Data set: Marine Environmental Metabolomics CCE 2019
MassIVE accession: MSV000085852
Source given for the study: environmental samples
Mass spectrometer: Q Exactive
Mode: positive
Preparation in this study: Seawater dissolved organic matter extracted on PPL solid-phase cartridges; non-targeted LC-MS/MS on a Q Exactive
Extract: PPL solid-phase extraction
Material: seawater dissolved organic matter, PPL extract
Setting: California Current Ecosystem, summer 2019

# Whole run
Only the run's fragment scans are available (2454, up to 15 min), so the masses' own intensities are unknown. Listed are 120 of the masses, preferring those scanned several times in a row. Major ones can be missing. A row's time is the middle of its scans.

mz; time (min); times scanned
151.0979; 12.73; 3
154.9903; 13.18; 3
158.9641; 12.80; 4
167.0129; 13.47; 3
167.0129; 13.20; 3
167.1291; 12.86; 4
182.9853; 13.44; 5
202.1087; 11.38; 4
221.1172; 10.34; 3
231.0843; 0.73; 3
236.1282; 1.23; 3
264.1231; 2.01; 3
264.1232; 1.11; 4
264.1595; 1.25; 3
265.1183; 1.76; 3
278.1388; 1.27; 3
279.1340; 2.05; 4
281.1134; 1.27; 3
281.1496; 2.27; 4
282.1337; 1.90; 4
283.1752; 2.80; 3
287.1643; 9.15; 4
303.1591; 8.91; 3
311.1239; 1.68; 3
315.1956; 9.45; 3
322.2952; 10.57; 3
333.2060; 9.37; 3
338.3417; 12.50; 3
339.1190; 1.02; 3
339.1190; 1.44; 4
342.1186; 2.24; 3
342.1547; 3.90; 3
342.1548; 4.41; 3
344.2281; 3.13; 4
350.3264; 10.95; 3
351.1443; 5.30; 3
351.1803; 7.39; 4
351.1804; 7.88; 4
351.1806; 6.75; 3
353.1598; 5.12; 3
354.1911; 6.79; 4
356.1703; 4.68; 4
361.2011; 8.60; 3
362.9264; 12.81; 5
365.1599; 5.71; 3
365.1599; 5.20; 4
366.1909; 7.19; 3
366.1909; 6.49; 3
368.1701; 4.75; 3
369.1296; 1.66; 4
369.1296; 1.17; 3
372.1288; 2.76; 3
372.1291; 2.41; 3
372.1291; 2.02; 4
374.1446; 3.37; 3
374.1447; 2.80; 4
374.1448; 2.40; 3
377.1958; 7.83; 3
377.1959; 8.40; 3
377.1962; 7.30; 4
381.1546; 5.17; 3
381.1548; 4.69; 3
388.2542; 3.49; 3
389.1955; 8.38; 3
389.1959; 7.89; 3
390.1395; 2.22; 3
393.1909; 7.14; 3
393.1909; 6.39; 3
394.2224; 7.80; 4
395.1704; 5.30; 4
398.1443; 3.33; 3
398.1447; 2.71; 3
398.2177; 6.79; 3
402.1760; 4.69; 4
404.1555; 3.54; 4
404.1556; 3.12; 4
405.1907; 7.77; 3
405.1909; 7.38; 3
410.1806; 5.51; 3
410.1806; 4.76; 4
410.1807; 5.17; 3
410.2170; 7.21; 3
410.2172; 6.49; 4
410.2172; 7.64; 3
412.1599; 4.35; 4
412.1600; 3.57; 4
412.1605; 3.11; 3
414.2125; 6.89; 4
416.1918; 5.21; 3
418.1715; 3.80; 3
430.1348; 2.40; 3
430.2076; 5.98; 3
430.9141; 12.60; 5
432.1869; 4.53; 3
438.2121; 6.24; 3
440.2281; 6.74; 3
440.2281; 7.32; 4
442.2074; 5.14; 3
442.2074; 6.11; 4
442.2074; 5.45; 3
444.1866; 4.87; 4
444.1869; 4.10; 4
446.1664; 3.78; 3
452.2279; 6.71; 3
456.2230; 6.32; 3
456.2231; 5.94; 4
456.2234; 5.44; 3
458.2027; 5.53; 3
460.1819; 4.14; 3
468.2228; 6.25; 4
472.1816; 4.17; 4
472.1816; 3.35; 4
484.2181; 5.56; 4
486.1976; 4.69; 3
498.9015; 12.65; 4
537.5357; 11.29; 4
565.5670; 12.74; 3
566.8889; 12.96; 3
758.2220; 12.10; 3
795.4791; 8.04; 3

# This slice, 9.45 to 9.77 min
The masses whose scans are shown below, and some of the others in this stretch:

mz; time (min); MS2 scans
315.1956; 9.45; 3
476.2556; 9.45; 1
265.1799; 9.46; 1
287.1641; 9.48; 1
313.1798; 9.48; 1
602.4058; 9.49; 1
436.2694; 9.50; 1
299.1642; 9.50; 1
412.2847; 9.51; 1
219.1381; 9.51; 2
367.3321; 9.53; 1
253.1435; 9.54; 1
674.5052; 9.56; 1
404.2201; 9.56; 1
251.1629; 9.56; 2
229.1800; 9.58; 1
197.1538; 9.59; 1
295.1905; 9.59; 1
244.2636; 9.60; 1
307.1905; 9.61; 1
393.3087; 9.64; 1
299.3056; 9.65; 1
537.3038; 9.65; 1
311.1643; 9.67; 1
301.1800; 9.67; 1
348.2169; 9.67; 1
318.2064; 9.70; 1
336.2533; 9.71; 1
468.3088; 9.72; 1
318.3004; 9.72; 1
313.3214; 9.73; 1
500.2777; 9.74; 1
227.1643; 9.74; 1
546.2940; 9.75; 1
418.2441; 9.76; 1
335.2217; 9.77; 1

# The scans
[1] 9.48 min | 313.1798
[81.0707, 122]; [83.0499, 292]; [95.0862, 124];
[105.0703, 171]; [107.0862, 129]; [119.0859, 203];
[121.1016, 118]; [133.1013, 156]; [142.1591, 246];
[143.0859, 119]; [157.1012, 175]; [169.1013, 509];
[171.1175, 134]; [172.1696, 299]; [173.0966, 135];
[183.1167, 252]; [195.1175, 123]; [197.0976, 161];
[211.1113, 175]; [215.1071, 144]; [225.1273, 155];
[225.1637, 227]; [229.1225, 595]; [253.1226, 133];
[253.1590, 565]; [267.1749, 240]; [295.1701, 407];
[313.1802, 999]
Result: The ion is C20H25O3+. (p = 1.00).
Fragment ions:
- 81.0707: C6H9+
- 83.0499: C5H7O+
- 95.0862: C7H11+
- 105.0703: C8H9+
- 107.0862: C8H11+
- 119.0859: C9H11+
- 121.1016: C9H13+
- 133.1013: C10H13+
- 143.0859: C11H11+
- 157.1012: C12H13+
- 169.1013: C13H13+
- 171.1175: C13H15+
- 173.0966: C12H13O+
- 183.1167: C14H15+
- 195.1175: C15H15+
- 197.0976: C14H13O+
- 215.1071: C14H15O2+
- 225.1273: C16H17O+
- 225.1637: C17H21+
- 229.1225: C15H17O2+
- 253.1226: C17H17O2+
- 253.1590: C18H21O+
- 267.1749: C19H23O+
- 295.1701: C20H23O2+
- 313.1802: C20H25O3+ precursor

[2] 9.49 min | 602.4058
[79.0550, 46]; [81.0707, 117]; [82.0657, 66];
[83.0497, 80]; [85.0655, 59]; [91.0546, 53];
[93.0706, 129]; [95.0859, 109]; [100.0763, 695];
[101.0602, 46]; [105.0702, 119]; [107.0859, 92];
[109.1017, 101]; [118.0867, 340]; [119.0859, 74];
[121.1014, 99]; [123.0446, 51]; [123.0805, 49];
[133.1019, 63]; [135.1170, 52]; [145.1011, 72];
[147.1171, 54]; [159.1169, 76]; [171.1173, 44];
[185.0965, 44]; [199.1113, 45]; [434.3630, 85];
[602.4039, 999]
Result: Best ion formula, uncertain: C35H56NO7+. (p = 0.79).
Fragment ions:
- 79.0550: C6H7+
- 81.0707: C6H9+
- 82.0657: C5H8N+
- 83.0497: C5H7O+
- 85.0655: C5H9O+
- 91.0546: C7H7+
- 93.0706: C7H9+
- 95.0859: C7H11+
- 100.0763: C5H10NO+
- 101.0602: C5H9O2+
- 105.0702: C8H9+
- 107.0859: C8H11+
- 109.1017: C8H13+
- 118.0867: C5H12NO2+
- 119.0859: C9H11+
- 121.1014: C9H13+
- 123.0446: C7H7O2+
- 123.0805: C8H11O+
- 133.1019: C10H13+
- 135.1170: C10H15+
- 147.1171: C11H15+
- 159.1169: C12H15+
- 171.1173: C13H15+
- 185.0965: C13H13O+
- 602.4039: C35H56NO7+ precursor

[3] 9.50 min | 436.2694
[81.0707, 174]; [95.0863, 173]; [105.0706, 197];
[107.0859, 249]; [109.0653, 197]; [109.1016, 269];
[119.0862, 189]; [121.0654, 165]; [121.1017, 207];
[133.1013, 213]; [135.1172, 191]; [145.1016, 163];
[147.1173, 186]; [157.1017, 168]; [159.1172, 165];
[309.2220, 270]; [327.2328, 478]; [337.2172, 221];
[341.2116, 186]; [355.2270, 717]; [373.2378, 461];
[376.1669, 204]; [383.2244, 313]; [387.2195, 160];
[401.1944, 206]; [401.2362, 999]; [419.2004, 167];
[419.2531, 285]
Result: Likely formula C24H34O6 ([M+NH4]+, ion C24H38NO6+). (p = 0.98).
Fragment ions:
- 81.0707: C6H9+
- 95.0863: C7H11+
- 105.0706: C8H9+
- 107.0859: C8H11+
- 109.0653: C7H9O+
- 109.1016: C8H13+
- 119.0862: C9H11+
- 121.0654: C8H9O+
- 121.1017: C9H13+
- 133.1013: C10H13+
- 135.1172: C10H15+
- 147.1173: C11H15+
- 157.1017: C12H13+
- 159.1172: C12H15+
- 309.2220: C22H29O+
- 327.2328: C22H31O2+
- 337.2172: C23H29O2+
- 341.2116: C22H29O3+
- 373.2378: C23H33O4+
Chance of each structure for C24H34O6 [M+NH4]+:
- CC(C)C1=CC23CCC4C(C)(C(=O)O)CCCC4(C)C2CC1C(C(=O)O)C3C(=O)O 16%
- CC(C)C1=CC23CCC4C(C)(C(=O)O)CCCC4(C)C2CC1C(OC=O)C3C(=O)O 4%
- other 80%

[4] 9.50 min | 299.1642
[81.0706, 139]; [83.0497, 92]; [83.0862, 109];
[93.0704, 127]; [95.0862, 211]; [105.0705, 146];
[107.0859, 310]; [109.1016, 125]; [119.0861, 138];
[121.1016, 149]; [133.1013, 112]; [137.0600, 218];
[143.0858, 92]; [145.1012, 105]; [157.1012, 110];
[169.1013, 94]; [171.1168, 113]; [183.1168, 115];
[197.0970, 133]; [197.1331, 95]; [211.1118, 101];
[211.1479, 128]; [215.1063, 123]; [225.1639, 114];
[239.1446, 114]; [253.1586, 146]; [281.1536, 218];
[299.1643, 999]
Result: The ion is C19H23O3+. (p = 1.00).
Fragment ions:
- 81.0706: C6H9+
- 83.0497: C5H7O+
- 83.0862: C6H11+
- 93.0704: C7H9+
- 95.0862: C7H11+
- 105.0705: C8H9+
- 107.0859: C8H11+
- 109.1016: C8H13+
- 119.0861: C9H11+
- 121.1016: C9H13+
- 133.1013: C10H13+
- 137.0600: C8H9O2+
- 143.0858: C11H11+
- 157.1012: C12H13+
- 169.1013: C13H13+
- 171.1168: C13H15+
- 183.1168: C14H15+
- 197.0970: C14H13O+
- 197.1331: C15H17+
- 211.1118: C15H15O+
- 211.1479: C16H19+
- 225.1639: C17H21+
- 239.1446: C17H19O+
- 299.1643: C19H23O3+ precursor

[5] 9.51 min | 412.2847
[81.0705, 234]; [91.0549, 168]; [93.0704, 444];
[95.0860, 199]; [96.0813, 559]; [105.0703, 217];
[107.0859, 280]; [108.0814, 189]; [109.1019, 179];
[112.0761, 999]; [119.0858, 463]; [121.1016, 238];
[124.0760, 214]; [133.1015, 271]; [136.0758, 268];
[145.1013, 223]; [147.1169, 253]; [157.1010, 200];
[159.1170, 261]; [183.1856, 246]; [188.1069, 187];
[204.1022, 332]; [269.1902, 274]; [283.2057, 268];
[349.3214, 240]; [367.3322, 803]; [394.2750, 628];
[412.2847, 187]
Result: The ion is C26H38NO3+. (p = 0.99).
Fragment ions:
- 81.0705: C6H9+
- 91.0549: C7H7+
- 93.0704: C7H9+
- 95.0860: C7H11+
- 96.0813: C6H10N+
- 105.0703: C8H9+
- 107.0859: C8H11+
- 108.0814: C7H10N+
- 109.1019: C8H13+
- 112.0761: C6H10NO+
- 119.0858: C9H11+
- 121.1016: C9H13+
- 124.0760: C7H10NO+
- 133.1015: C10H13+
- 136.0758: C8H10NO+
- 147.1169: C11H15+
- 157.1010: C12H13+
- 159.1170: C12H15+
- 188.1069: C12H14NO+
- 204.1022: C12H14NO2+
- 269.1902: C19H25O+
- 283.2057: C20H27O+
- 394.2750: C26H36NO2+
- 412.2847: C26H38NO3+ precursor

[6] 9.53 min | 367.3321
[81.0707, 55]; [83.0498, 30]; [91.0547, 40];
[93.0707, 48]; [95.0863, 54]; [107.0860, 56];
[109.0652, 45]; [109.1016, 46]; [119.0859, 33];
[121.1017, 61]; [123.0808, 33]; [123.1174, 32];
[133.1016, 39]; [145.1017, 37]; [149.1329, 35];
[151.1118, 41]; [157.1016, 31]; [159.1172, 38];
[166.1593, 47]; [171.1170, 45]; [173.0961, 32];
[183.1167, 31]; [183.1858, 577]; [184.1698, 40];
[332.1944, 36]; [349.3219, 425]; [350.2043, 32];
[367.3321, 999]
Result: Best ion formula, uncertain: C22H43N2O2+. (p = 0.90).
Fragment ions:
- 81.0707: C6H9+
- 83.0498: C5H7O+
- 91.0547: C7H7+
- 93.0707: C7H9+
- 95.0863: C7H11+
- 107.0860: C8H11+
- 109.0652: C7H9O+
- 109.1016: C8H13+
- 119.0859: C9H11+
- 121.1017: C9H13+
- 123.0808: C8H11O+
- 123.1174: C9H15+
- 133.1016: C10H13+
- 149.1329: C11H17+
- 151.1118: C10H15O+
- 157.1016: C12H13+
- 159.1172: C12H15+
- 166.1593: C11H20N+
- 171.1170: C13H15+
- 173.0961: C12H13O+
- 183.1167: C14H15+
- 183.1858: C11H23N2+
- 184.1698: C11H22NO+
- 349.3219: C22H41N2O+
- 367.3321: C22H43N2O2+ precursor

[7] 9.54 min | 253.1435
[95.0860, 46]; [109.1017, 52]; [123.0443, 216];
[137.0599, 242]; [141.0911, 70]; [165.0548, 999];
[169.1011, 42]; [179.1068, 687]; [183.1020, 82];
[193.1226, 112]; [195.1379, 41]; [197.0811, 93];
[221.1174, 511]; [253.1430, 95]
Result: Likely formula C14H20O4 ([M+H]+, ion C14H21O4+). (p = 0.98).
Fragment ions:
- 95.0860: C7H11+
- 109.1017: C8H13+
- 123.0443: C7H7O2+
- 137.0599: C8H9O2+
- 141.0911: C8H13O2+
- 165.0548: C9H9O3+
- 169.1011: C13H13+
- 179.1068: C11H15O2+
- 183.1020: C10H15O3+
- 193.1226: C12H17O2+
- 195.1379: C12H19O2+
- 197.0811: C10H13O4+
- 221.1174: C13H17O3+
- 253.1430: C14H21O4+ precursor

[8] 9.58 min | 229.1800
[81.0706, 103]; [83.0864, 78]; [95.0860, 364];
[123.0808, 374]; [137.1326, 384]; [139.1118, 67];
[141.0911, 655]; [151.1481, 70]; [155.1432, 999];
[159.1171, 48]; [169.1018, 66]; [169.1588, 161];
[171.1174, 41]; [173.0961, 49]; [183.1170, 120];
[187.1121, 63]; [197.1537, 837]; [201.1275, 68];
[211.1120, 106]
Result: Likely formula C13H24O3 ([M+H]+, ion C13H25O3+). (p = 0.98).
Fragment ions:
- 81.0706: C6H9+
- 83.0864: C6H11+
- 95.0860: C7H11+
- 123.0808: C8H11O+
- 137.1326: C10H17+
- 139.1118: C9H15O+
- 141.0911: C8H13O2+
- 151.1481: C11H19+
- 155.1432: C10H19O+
- 159.1171: C12H15+
- 169.1588: C11H21O+
- 197.1537: C12H21O2+

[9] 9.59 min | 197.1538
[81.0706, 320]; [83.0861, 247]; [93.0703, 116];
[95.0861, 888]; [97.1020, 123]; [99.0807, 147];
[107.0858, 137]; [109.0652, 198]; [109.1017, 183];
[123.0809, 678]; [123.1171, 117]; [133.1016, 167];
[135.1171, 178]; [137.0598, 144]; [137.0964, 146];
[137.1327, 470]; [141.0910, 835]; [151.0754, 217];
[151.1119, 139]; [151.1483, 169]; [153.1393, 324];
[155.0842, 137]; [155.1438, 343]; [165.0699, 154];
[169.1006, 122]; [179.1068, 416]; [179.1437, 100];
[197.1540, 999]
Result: The ion is C12H21O2+. (p = 1.00).
Fragment ions:
- 81.0706: C6H9+
- 83.0861: C6H11+
- 93.0703: C7H9+
- 95.0861: C7H11+
- 97.1020: C7H13+
- 99.0807: C6H11O+
- 107.0858: C8H11+
- 109.0652: C7H9O+
- 109.1017: C8H13+
- 123.0809: C8H11O+
- 123.1171: C9H15+
- 133.1016: C10H13+
- 135.1171: C10H15+
- 137.0964: C9H13O+
- 137.1327: C10H17+
- 141.0910: C8H13O2+
- 151.1119: C10H15O+
- 151.1483: C11H19+
- 155.1438: C10H19O+
- 179.1437: C12H19O+
- 197.1540: C12H21O2+ precursor

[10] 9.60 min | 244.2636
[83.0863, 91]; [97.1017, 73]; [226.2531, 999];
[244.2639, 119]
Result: A weak lead: SPB 15:0;O, C15H33NO, [M+H]+. (p = 0.59).
Fragment ions:
- 83.0863: C6H11+
- 97.1017: C7H13+
- 226.2531: C15H32N+
- 244.2639: C15H34NO+ precursor

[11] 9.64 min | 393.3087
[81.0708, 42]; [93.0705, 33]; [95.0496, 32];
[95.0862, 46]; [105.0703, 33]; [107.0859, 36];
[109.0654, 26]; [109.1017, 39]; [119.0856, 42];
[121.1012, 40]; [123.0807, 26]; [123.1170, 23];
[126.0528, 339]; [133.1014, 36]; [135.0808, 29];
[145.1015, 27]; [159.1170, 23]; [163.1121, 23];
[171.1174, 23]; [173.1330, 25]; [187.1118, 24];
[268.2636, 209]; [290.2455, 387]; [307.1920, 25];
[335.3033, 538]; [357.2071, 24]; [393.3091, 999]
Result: Best ion formula, uncertain: C21H42N2NaO3+. (p = 0.71). Likely class: Carboxylic acids and derivatives.
Fragment ions:
- 81.0708: C6H9+
- 93.0705: C7H9+
- 95.0496: C6H7O+
- 95.0862: C7H11+
- 105.0703: C8H9+
- 107.0859: C8H11+
- 109.0654: C7H9O+
- 109.1017: C8H13+
- 119.0856: C9H11+
- 121.1012: C9H13+
- 123.0807: C8H11O+
- 123.1170: C9H15+
- 126.0528: C4H9NNaO2+
- 133.1014: C10H13+
- 135.0808: C9H11O+
- 159.1170: C12H15+
- 163.1121: C11H15O+
- 171.1174: C13H15+
- 173.1330: C13H17+
- 187.1118: C13H15O+
- 268.2636: C17H34NO+
- 290.2455: C17H33NNaO+
- 393.3091: C21H42N2NaO3+ precursor

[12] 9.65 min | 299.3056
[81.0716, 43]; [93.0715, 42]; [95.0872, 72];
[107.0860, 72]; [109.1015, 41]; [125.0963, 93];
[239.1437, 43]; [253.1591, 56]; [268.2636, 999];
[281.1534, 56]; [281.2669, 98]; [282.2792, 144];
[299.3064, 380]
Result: Likely formula C18H38N2O ([M+H]+, ion C18H39N2O+). (p = 0.97).
Fragment ions:
- 107.0860: C8H11+
- 109.1015: C8H13+
- 125.0963: C8H13O+
- 268.2636: C17H34NO+
- 299.3064: C18H39N2O+ precursor

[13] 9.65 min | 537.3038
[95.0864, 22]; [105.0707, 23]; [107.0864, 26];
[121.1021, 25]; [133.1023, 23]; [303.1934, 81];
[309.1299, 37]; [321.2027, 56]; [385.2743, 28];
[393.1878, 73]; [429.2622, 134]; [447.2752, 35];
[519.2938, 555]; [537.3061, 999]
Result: Likely formula C27H46O9 ([M+Na]+, ion C27H46NaO9+). (p = 0.98).
Fragment ions:
- 95.0864: C7H11+
- 105.0707: C8H9+
- 107.0864: C8H11+
- 121.1021: C9H13+
- 133.1023: C10H13+
- 303.1934: C17H28NaO3+
- 385.2743: C25H37O3+
- 429.2622: C24H38NaO5+
- 447.2752: C26H39O6+
- 519.2938: C27H44NaO8+
- 537.3061: C27H46NaO9+ precursor

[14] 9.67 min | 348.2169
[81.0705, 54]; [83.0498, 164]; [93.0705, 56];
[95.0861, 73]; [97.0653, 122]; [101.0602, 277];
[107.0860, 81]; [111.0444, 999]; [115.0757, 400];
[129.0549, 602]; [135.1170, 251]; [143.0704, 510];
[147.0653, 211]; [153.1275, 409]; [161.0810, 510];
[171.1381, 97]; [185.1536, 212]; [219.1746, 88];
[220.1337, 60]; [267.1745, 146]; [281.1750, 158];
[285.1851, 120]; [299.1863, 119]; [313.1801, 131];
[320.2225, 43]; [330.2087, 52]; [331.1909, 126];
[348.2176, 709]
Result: The ion is C20H30NO4+. (p = 0.99).
Fragment ions:
- 81.0705: C6H9+
- 83.0498: C5H7O+
- 93.0705: C7H9+
- 95.0861: C7H11+
- 97.0653: C6H9O+
- 101.0602: C5H9O2+
- 107.0860: C8H11+
- 111.0444: C6H7O2+
- 115.0757: C6H11O2+
- 129.0549: C6H9O3+
- 135.1170: C10H15+
- 143.0704: C7H11O3+
- 147.0653: C6H11O4+
- 153.1275: C10H17O+
- 161.0810: C7H13O4+
- 171.1381: C10H19O2+
- 185.1536: C11H21O2+
- 219.1746: C15H23O+
- 220.1337: C13H18NO2+
- 267.1745: C19H23O+
- 281.1750: C16H25O4+
- 285.1851: C19H25O2+
- 313.1801: C20H25O3+
- 320.2225: C19H30NO3+
- 331.1909: C20H27O4+
- 348.2176: C20H30NO4+ precursor

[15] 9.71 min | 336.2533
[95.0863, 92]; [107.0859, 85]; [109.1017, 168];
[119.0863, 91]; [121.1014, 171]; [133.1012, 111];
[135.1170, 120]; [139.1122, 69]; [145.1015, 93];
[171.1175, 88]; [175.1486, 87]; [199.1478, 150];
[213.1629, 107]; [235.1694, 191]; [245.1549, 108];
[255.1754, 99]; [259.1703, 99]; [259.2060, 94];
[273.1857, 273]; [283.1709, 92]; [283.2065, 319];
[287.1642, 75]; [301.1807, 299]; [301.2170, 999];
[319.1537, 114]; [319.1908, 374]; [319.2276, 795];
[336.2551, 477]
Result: Likely formula C20H30O3 ([M+NH4]+, ion C20H34NO3+). (p = 0.97).
Fragment ions:
- 95.0863: C7H11+
- 107.0859: C8H11+
- 109.1017: C8H13+
- 119.0863: C9H11+
- 121.1014: C9H13+
- 133.1012: C10H13+
- 135.1170: C10H15+
- 139.1122: C9H15O+
- 171.1175: C13H15+
- 175.1486: C13H19+
- 235.1694: C15H23O2+
- 255.1754: C18H23O+
- 259.1703: C17H23O2+
- 259.2060: C18H27O+
- 273.1857: C18H25O2+
- 283.2065: C20H27O+
- 301.2170: C20H29O2+
- 319.2276: C20H31O3+
- 336.2551: C20H34NO3+ precursor

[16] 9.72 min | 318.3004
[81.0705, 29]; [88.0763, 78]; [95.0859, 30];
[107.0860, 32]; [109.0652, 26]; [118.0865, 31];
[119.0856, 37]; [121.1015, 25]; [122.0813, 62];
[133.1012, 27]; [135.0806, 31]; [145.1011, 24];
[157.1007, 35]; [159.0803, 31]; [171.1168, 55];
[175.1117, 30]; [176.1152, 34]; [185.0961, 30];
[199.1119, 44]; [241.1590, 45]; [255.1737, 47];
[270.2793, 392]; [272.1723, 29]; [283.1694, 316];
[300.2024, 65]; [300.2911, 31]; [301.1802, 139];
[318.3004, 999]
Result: The ion is C18H40NO3+.

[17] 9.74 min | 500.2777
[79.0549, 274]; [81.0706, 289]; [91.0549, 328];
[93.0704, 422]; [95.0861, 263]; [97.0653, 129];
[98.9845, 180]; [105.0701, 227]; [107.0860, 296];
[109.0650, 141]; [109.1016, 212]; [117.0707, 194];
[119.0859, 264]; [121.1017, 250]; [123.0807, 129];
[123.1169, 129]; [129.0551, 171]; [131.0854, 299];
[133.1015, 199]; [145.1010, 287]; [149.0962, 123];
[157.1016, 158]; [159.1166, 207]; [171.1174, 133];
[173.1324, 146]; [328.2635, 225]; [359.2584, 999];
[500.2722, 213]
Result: Lipid: LPE 20:5 (C25H42NO7P, [M+H]+).
Fragment ions:
- 79.0549: C6H7+
- 81.0706: C6H9+
- 91.0549: C7H7+
- 93.0704: C7H9+
- 95.0861: C7H11+
- 97.0653: C6H9O+
- 98.9845: H4O4P+
- 105.0701: C8H9+
- 107.0860: C8H11+
- 109.0650: C7H9O+
- 109.1016: C8H13+
- 117.0707: C9H9+
- 119.0859: C9H11+
- 121.1017: C9H13+
- 123.0807: C8H11O+
- 123.1169: C9H15+
- 129.0551: C6H9O3+
- 131.0854: C10H11+
- 133.1015: C10H13+
- 149.0962: C10H13O+
- 157.1016: C12H13+
- 159.1166: C12H15+
- 171.1174: C13H15+
- 173.1324: C13H17+
- 359.2584: C23H35O3+

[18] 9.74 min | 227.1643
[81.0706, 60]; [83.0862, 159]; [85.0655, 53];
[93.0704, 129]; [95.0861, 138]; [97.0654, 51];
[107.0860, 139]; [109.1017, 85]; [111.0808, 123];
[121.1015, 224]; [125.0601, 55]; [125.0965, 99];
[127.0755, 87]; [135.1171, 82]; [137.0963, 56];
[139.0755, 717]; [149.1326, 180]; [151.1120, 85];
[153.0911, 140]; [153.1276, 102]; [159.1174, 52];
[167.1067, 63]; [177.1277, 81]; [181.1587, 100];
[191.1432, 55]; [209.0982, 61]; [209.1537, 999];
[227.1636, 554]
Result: The ion is C13H23O3+. (p = 1.00).
Fragment ions:
- 81.0706: C6H9+
- 83.0862: C6H11+
- 85.0655: C5H9O+
- 93.0704: C7H9+
- 95.0861: C7H11+
- 97.0654: C6H9O+
- 107.0860: C8H11+
- 109.1017: C8H13+
- 111.0808: C7H11O+
- 121.1015: C9H13+
- 125.0601: C7H9O2+
- 125.0965: C8H13O+
- 127.0755: C7H11O2+
- 135.1171: C10H15+
- 137.0963: C9H13O+
- 139.0755: C8H11O2+
- 149.1326: C11H17+
- 151.1120: C10H15O+
- 153.0911: C9H13O2+
- 153.1276: C10H17O+
- 159.1174: C12H15+
- 167.1067: C10H15O2+
- 177.1277: C12H17O+
- 181.1587: C12H21O+
- 191.1432: C13H19O+
- 209.1537: C13H21O2+
- 227.1636: C13H23O3+ precursor

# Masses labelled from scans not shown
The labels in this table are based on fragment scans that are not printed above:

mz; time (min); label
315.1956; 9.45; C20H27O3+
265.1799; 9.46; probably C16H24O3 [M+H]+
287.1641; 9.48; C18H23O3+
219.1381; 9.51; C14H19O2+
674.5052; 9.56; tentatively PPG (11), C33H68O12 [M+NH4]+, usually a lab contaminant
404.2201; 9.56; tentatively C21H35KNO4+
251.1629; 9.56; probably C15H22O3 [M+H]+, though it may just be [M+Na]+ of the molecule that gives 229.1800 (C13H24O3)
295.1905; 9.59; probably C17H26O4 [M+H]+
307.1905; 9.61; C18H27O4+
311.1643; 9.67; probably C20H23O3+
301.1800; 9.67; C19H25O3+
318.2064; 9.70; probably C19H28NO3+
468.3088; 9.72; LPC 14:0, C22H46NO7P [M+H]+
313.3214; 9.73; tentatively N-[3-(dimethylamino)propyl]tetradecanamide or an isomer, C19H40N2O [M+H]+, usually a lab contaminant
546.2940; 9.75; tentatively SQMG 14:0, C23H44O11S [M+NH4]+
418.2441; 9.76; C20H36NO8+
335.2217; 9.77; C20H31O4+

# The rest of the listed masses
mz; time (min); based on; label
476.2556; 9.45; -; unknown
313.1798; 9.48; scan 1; C20H25O3+
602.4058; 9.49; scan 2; tentatively C35H56NO7+
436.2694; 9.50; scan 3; probably C24H34O6 [M+NH4]+
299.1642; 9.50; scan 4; C19H23O3+
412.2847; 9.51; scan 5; C26H38NO3+
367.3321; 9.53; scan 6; tentatively C22H43N2O2+
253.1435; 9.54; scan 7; probably C14H20O4 [M+H]+
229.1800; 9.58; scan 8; probably C13H24O3 [M+H]+
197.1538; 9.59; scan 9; C12H21O2+
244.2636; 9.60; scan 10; tentatively SPB 15:0;O, C15H33NO [M+H]+
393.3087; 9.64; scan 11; tentatively C21H42N2NaO3+
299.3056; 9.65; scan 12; probably C18H38N2O [M+H]+
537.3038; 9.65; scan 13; probably C27H46O9 [M+Na]+
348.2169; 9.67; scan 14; C20H30NO4+
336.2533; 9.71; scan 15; probably C20H30O3 [M+NH4]+
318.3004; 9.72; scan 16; probably C18H40NO3+
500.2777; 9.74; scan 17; LPE 20:5, C25H42NO7P [M+H]+
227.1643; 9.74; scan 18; C13H23O3+